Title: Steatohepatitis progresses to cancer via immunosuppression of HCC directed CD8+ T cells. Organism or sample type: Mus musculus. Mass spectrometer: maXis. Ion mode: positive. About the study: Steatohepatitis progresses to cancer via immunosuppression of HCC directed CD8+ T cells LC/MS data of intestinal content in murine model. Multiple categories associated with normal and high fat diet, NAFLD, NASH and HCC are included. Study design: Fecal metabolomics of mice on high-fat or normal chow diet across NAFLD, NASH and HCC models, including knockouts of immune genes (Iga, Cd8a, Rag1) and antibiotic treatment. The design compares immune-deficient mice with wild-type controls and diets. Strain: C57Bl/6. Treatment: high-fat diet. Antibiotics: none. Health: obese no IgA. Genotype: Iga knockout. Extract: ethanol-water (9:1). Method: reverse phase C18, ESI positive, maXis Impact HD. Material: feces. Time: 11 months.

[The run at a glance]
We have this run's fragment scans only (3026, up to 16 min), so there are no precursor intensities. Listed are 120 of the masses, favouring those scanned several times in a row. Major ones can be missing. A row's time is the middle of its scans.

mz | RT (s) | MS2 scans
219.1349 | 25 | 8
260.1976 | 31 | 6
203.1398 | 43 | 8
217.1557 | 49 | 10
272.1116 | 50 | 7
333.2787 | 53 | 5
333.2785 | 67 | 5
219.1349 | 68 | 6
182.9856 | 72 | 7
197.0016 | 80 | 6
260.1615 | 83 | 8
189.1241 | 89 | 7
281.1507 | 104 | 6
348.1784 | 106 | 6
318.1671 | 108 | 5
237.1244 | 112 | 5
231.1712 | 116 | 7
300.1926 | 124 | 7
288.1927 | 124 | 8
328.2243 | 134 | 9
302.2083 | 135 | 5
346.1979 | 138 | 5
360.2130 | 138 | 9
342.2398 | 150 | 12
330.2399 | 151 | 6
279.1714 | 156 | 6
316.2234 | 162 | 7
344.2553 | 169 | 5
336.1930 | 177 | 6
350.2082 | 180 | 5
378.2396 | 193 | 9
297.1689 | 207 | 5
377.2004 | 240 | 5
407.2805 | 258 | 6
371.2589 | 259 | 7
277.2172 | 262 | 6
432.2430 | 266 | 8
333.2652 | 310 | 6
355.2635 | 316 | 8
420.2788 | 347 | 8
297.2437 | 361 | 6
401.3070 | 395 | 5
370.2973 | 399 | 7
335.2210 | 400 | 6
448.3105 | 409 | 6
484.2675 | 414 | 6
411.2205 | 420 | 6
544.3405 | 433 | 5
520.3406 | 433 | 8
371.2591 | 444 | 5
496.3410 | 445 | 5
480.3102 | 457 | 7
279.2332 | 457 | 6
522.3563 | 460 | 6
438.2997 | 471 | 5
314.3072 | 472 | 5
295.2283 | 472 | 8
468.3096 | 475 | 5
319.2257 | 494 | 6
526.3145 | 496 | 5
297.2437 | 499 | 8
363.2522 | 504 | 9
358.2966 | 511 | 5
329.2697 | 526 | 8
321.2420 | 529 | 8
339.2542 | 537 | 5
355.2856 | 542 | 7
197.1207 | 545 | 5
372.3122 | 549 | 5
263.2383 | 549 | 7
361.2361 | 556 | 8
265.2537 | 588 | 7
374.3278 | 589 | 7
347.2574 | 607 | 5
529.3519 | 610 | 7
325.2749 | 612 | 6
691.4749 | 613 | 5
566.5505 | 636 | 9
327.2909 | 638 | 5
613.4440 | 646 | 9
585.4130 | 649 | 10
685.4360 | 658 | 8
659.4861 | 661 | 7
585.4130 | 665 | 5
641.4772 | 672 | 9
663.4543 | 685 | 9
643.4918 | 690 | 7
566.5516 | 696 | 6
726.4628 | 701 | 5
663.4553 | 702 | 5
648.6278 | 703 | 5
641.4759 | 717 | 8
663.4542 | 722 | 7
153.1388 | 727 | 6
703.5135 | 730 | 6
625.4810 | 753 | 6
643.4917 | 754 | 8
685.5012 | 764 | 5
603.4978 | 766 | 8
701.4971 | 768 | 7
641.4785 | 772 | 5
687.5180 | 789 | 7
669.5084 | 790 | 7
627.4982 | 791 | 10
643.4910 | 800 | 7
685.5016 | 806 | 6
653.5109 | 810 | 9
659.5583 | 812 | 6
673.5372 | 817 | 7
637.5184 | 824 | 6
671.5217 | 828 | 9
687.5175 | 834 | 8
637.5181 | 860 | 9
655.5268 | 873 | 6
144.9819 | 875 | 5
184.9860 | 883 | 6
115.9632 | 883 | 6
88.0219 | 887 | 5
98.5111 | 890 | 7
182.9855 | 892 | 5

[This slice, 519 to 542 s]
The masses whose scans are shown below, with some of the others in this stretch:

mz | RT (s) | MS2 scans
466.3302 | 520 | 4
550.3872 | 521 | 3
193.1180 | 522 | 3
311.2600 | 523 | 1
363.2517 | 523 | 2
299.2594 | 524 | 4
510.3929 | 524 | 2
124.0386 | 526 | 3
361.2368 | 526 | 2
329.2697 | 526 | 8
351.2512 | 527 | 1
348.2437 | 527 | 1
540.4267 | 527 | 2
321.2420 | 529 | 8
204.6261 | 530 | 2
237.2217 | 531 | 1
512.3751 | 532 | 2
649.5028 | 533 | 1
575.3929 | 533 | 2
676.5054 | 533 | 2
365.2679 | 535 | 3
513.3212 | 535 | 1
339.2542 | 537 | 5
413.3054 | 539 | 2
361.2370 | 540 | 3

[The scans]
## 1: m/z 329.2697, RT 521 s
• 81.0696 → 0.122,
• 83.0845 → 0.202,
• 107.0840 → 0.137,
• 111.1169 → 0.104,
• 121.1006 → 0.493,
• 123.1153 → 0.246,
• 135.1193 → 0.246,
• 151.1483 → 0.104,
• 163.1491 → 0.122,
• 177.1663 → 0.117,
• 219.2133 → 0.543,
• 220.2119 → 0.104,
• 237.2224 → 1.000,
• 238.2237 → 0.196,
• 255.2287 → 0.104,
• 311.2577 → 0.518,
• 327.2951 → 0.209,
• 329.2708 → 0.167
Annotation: Probably MG 16:1, C19H36O4, as [M+H]+.
Fragment ions:
81.0696 = C6H9+
83.0845 = C6H11+
111.1169 = C8H15+
121.1006 = C9H13+
151.1483 = C11H19+ loss of C8H18O4
163.1491 = C12H19+
237.2224 = C16H29O+ loss of C3H8O3
311.2577 = C19H35O3+ loss of H2O
329.2708 = C19H37O4+ precursor

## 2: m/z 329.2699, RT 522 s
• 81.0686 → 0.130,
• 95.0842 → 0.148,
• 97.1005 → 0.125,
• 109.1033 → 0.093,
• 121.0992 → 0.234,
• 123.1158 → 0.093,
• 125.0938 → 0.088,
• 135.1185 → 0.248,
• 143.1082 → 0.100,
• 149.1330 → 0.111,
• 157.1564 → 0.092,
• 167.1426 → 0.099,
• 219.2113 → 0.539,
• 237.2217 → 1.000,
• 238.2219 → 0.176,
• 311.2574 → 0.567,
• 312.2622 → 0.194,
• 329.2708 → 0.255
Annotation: Tentatively the lipid MG 16:1 (C19H36O4, [M+H]+). A better scan would help confirm this.
Fragment ions:
97.1005 = C7H13+
123.1158 = C9H15+
149.1330 = C11H17+
167.1426 = C11H19O+ loss of C8H18O3
219.2113 = C16H27+
237.2217 = C16H29O+ loss of C3H8O3
311.2574 = C19H35O3+ loss of H2O
329.2708 = C19H37O4+ precursor

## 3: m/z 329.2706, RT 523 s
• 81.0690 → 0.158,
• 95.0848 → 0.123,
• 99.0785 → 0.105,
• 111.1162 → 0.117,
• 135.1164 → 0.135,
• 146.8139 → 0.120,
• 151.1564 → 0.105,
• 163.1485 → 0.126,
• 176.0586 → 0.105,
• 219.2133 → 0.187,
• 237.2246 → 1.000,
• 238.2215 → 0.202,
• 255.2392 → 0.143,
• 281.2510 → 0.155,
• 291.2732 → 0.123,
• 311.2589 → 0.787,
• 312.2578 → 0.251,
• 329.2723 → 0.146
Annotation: Ion formula C19H37O4+; adduct and structure open. Some main peaks are unassigned, so the spectrum may be mixed.

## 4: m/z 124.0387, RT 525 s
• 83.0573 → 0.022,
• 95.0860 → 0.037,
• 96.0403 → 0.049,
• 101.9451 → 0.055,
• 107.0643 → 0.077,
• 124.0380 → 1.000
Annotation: Best ion formula, uncertain: C6H6NO2+. A better scan would help confirm this.

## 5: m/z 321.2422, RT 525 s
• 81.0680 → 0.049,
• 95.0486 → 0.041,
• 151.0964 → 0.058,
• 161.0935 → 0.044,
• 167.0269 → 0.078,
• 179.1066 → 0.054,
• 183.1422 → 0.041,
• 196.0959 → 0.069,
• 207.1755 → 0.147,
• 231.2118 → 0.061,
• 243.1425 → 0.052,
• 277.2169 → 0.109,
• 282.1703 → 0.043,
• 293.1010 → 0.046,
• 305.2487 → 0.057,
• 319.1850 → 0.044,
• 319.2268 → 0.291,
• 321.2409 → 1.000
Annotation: Best ion formula, uncertain: C18H34NaO3+. Another ion of the same compound would help confirm this.

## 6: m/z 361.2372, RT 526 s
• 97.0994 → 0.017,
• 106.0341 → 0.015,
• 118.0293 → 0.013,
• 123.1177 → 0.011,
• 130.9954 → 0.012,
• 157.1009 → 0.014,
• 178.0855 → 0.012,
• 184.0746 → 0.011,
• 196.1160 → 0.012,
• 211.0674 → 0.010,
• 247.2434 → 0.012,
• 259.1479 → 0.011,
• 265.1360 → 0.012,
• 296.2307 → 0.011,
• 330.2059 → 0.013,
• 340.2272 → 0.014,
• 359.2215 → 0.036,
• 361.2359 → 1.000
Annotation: By mass alone: 157.1009 C12H13+, 123.1177 C9H15+.

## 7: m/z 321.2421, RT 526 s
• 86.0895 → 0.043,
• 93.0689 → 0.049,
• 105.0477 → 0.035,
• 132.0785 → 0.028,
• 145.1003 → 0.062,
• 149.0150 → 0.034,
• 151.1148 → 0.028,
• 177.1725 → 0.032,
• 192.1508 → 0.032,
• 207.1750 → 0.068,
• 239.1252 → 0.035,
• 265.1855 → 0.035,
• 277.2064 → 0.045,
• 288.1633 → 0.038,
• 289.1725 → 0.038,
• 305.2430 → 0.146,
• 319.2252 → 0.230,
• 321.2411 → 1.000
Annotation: Best ion formula, uncertain: C18H34NaO3+. Another ion of the same compound would help confirm this.

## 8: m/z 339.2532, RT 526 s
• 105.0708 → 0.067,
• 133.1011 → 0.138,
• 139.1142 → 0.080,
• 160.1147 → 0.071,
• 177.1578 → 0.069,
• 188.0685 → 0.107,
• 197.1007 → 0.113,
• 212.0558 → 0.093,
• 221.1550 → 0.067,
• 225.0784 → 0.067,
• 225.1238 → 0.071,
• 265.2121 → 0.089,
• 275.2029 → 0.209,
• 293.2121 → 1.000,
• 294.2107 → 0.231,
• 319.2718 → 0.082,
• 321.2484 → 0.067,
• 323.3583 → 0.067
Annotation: Ion formula C20H35O4+; adduct and structure open.
Fragment ions:
105.0708 = C8H9+
133.1011 = C10H13+
221.1550 = C14H21O2+ loss of C6H14O2
293.2121 = C18H29O3+ loss of C2H6O

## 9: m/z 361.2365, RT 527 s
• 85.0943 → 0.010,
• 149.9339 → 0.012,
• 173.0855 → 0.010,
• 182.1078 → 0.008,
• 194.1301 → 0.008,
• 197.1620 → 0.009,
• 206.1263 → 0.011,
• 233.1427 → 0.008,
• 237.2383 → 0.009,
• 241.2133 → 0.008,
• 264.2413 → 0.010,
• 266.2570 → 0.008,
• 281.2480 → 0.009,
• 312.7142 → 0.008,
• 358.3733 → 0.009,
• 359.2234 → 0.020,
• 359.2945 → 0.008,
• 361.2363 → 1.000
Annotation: Best ion formula, uncertain: C22H33O4+. A better scan would help confirm this.

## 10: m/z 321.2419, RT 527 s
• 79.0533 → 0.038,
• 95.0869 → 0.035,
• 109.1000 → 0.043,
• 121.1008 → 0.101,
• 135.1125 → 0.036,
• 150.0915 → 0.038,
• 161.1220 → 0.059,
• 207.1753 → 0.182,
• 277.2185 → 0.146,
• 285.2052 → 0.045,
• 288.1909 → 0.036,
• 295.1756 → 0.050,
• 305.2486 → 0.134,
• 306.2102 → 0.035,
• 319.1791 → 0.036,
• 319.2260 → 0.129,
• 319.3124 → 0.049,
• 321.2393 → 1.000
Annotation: By mass alone: 121.1008 C9H13+.

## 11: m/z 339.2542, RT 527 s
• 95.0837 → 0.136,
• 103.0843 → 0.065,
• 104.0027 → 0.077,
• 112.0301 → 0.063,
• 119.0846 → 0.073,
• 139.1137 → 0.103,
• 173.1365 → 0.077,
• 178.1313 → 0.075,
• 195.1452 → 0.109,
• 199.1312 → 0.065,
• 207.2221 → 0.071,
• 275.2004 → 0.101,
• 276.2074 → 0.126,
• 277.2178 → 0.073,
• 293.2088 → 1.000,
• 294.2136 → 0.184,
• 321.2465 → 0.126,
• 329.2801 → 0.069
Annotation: Likely formula C20H34O4 ([M+H]+, ion C20H35O4+).

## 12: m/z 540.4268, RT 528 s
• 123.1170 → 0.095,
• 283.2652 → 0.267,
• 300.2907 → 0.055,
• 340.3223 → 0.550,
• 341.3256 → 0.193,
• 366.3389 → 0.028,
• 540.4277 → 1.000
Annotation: Likely formula C31H57NO6 ([M+H]+, ion C31H58NO6+). Likely class: Fatty Acyls.
Candidates for C31H57NO6 [M+H]+, with the chance of each:
23% CCCCCCCCCCCCCCCC(=O)OCCN1C(C)(C)CC(OC(=O)CCC(=O)O)CC1(C)C (in silico)
77% other
Fragment ions:
123.1170 = C9H15+
300.2907 = C18H38NO2+
340.3223 = C21H42NO2+
366.3389 = C23H44NO2+ loss of C8H14O4
540.4277 = C31H58NO6+ precursor

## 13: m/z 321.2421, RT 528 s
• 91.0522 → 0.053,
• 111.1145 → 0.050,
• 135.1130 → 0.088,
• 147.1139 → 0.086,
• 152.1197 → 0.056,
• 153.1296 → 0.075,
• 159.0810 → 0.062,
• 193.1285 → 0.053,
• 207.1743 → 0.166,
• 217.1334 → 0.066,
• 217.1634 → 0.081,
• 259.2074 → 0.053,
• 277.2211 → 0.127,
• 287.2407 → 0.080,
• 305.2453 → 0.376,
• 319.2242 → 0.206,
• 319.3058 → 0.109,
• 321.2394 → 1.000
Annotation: Unassigned.

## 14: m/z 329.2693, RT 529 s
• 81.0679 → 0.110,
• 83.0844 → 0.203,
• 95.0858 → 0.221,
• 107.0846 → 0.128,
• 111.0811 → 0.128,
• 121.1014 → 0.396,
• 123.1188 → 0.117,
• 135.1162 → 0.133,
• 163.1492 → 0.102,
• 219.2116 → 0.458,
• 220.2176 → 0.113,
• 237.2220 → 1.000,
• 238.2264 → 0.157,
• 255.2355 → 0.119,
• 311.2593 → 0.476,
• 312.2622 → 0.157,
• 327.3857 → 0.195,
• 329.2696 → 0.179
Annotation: Probably MG 16:1, C19H36O4, as [M+H]+.
Fragment ions:
95.0858 = C7H11+
107.0846 = C8H11+
111.0811 = C7H11O+
121.1014 = C9H13+
135.1162 = C10H15+
163.1492 = C12H19+
219.2116 = C16H27+
237.2220 = C16H29O+ loss of C3H8O3
311.2593 = C19H35O3+ loss of H2O
329.2696 = C19H37O4+ precursor

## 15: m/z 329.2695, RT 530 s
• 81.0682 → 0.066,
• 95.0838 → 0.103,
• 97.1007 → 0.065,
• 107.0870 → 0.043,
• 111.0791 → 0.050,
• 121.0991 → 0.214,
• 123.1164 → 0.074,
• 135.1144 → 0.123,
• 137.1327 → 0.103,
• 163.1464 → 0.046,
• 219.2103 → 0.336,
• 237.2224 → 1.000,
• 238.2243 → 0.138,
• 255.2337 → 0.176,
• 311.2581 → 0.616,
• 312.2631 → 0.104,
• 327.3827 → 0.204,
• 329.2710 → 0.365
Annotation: Probably MG 16:1, C19H36O4, as [M+H]+.
Fragment ions:
97.1007 = C7H13+
123.1164 = C9H15+
137.1327 = C10H17+ loss of C9H20O4
219.2103 = C16H27+
237.2224 = C16H29O+ loss of C3H8O3
255.2337 = C16H31O2+ loss of C3H6O2
311.2581 = C19H35O3+ loss of H2O
329.2710 = C19H37O4+ precursor

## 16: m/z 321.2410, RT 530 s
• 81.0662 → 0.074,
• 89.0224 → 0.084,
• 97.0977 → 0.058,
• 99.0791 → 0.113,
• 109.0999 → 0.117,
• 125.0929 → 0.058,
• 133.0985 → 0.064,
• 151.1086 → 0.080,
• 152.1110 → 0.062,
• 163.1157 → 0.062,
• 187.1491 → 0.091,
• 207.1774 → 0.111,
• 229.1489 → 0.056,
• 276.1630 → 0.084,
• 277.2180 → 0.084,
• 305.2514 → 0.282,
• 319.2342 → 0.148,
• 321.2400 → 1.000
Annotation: Best ion formula, uncertain: C20H33O3+. A better scan would help confirm this.

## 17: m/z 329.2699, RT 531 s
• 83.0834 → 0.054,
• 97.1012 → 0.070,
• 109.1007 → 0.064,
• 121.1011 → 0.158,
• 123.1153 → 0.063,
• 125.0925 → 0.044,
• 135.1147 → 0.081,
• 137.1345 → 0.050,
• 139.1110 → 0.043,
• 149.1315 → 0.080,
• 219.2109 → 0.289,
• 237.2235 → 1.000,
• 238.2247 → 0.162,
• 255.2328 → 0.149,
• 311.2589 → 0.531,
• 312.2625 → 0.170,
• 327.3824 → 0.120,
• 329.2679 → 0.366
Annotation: Ion formula C19H37O4+; adduct and structure open. A better scan would help confirm this.

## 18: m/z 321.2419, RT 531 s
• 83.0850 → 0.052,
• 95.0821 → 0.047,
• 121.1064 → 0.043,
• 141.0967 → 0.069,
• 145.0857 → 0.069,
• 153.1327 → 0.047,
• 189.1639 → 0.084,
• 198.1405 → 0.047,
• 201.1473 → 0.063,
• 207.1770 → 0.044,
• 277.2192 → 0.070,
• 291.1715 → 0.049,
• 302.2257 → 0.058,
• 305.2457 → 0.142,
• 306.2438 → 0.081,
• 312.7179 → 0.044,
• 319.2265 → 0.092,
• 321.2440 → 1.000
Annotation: Ion formula C20H33O3+; adduct and structure open. A better scan would help confirm this.

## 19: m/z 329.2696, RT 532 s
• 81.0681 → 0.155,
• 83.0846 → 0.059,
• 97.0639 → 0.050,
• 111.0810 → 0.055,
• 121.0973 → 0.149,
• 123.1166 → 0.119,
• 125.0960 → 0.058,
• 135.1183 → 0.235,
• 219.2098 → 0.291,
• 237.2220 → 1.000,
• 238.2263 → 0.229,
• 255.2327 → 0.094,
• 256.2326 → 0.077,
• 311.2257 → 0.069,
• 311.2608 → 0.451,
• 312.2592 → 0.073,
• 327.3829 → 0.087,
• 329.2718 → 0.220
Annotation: Tentatively the lipid MG 16:1 (C19H36O4, [M+H]+). A better scan would help confirm this.
Fragment ions:
83.0846 = C6H11+
97.0639 = C6H9O+
111.0810 = C7H11O+
123.1166 = C9H15+
125.0960 = C8H13O+
219.2098 = C16H27+
237.2220 = C16H29O+ loss of C3H8O3
255.2327 = C16H31O2+ loss of C3H6O2
329.2718 = C19H37O4+ precursor

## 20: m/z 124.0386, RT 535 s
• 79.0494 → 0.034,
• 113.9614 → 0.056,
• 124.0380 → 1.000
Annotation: Ion formula C6H6NO2+; adduct and structure open. A better scan would help confirm this.

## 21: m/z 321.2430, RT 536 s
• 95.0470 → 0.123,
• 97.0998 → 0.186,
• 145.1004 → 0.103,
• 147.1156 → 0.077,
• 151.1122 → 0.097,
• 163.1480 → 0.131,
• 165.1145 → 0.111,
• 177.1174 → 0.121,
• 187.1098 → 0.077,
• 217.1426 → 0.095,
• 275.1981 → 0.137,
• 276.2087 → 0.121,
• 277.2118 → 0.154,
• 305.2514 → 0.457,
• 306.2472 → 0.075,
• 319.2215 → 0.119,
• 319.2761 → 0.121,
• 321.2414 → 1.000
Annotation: Likely formula C20H32O3 ([M+H]+, ion C20H33O3+).

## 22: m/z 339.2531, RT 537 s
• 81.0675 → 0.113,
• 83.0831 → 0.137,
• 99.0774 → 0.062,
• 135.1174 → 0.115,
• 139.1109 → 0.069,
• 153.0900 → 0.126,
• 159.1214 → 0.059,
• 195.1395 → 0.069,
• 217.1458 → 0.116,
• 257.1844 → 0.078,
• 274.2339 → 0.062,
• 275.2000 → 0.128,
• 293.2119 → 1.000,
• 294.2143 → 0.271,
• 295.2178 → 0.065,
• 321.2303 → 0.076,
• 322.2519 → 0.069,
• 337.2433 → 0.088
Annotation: Likely formula C20H34O4 ([M+H]+, ion C20H35O4+).
Fragment ions:
135.1174 = C10H15+
139.1109 = C9H15O+
153.0900 = C9H13O2+ loss of C11H22O2
275.2000 = C18H27O2+
293.2119 = C18H29O3+ loss of C2H6O

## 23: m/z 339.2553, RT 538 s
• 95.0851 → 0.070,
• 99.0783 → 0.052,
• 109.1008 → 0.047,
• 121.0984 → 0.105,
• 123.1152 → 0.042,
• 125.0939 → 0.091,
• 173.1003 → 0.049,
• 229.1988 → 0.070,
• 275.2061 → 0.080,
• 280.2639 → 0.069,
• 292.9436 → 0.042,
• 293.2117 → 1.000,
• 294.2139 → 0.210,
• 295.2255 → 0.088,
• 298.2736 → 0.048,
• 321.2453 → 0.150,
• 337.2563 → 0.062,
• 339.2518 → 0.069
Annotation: Likely formula C20H34O4 ([M+H]+, ion C20H35O4+).
Fragment ions:
95.0851 = C7H11+
109.1008 = C8H13+
293.2117 = C18H29O3+ loss of C2H6O
295.2255 = C18H31O3+ loss of C2H4O
339.2518 = C20H35O4+ precursor

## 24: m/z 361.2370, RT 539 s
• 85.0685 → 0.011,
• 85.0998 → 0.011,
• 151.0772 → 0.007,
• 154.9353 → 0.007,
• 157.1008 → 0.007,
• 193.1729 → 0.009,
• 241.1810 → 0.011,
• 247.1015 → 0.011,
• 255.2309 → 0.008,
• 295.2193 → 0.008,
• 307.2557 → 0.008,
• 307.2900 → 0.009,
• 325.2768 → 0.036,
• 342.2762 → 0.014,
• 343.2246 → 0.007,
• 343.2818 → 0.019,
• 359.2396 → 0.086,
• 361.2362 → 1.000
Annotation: Appears at about the same time as scan 11, and together they fit one molecule, C20H34O4, as [M+H]+ there and [M+Na]+ here. Without that clue: Best ion formula, uncertain: C22H33O4+. A better scan would help confirm this.

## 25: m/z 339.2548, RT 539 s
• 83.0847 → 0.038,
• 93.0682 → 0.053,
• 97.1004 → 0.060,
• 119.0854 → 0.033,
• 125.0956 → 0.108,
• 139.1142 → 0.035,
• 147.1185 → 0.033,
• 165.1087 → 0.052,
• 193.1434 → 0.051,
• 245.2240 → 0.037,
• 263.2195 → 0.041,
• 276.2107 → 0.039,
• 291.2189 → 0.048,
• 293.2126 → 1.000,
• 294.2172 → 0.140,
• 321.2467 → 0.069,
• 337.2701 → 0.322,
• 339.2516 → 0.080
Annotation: Likely formula C20H34O4 ([M+H]+, ion C20H35O4+).
Fragment ions:
97.1004 = C7H13+
125.0956 = C8H13O+
193.1434 = C9H21O4+ loss of C11H14
293.2126 = C18H29O3+ loss of C2H6O
339.2516 = C20H35O4+ precursor

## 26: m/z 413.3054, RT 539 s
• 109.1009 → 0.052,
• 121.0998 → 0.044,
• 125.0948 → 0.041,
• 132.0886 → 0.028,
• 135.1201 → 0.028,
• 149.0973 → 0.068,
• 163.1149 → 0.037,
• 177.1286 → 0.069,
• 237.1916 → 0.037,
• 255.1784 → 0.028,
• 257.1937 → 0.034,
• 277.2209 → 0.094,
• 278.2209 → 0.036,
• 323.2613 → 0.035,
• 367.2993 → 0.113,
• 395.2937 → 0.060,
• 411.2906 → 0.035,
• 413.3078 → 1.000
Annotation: Best ion formula, uncertain: C27H41O3+.

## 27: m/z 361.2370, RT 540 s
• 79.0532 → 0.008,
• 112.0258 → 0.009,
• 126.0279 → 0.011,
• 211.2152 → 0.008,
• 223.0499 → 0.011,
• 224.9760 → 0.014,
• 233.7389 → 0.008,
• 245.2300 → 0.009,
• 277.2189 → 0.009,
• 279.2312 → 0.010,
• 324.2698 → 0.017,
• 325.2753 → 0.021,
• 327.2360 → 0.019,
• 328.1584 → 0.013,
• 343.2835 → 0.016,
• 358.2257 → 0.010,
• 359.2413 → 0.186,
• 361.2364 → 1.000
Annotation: This mass peaks at the same time as that of scan 11, and the two masses fit one molecule, C20H34O4, as [M+H]+ there and [M+Na]+ here. So this ion is probably C20H34NaO4+.

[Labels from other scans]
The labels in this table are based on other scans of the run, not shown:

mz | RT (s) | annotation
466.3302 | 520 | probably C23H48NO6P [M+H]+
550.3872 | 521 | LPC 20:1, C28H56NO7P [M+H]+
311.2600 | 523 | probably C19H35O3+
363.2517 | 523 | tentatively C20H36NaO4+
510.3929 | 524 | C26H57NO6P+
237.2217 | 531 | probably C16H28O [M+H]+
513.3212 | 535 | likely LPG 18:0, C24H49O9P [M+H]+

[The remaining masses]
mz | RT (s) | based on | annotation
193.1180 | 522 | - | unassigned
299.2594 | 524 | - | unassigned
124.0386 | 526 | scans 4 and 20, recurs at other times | tentatively C6H6NO2+ (perhaps background, or a peak's tail)
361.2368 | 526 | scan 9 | tentatively C22H33O4+
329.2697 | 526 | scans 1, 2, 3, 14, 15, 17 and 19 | likely MG 16:1, C19H36O4 [M+H]+
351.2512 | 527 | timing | probably [M+Na]+ of the molecule that gives 329.2697 (likely MG 16:1)
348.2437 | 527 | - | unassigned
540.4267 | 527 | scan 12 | probably C31H57NO6 [M+H]+
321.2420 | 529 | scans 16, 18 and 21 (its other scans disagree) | probably C20H32O3 [M+H]+
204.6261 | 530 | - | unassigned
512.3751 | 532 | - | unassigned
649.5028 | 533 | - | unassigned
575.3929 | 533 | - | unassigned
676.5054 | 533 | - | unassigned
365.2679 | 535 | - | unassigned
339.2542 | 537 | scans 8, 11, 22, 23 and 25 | probably C20H34O4 [M+H]+
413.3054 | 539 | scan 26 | tentatively C27H41O3+
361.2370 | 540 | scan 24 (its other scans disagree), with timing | tentatively C22H33O4+, though it may just be [M+Na]+ of the molecule that gives 339.2542 (C20H34O4)

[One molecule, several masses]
- At 526 s, 2 masses probably come from one molecule, likely MG 16:1 (C19H36O4): 329.2697 [M+H]+ and 351.2512 [M+Na]+.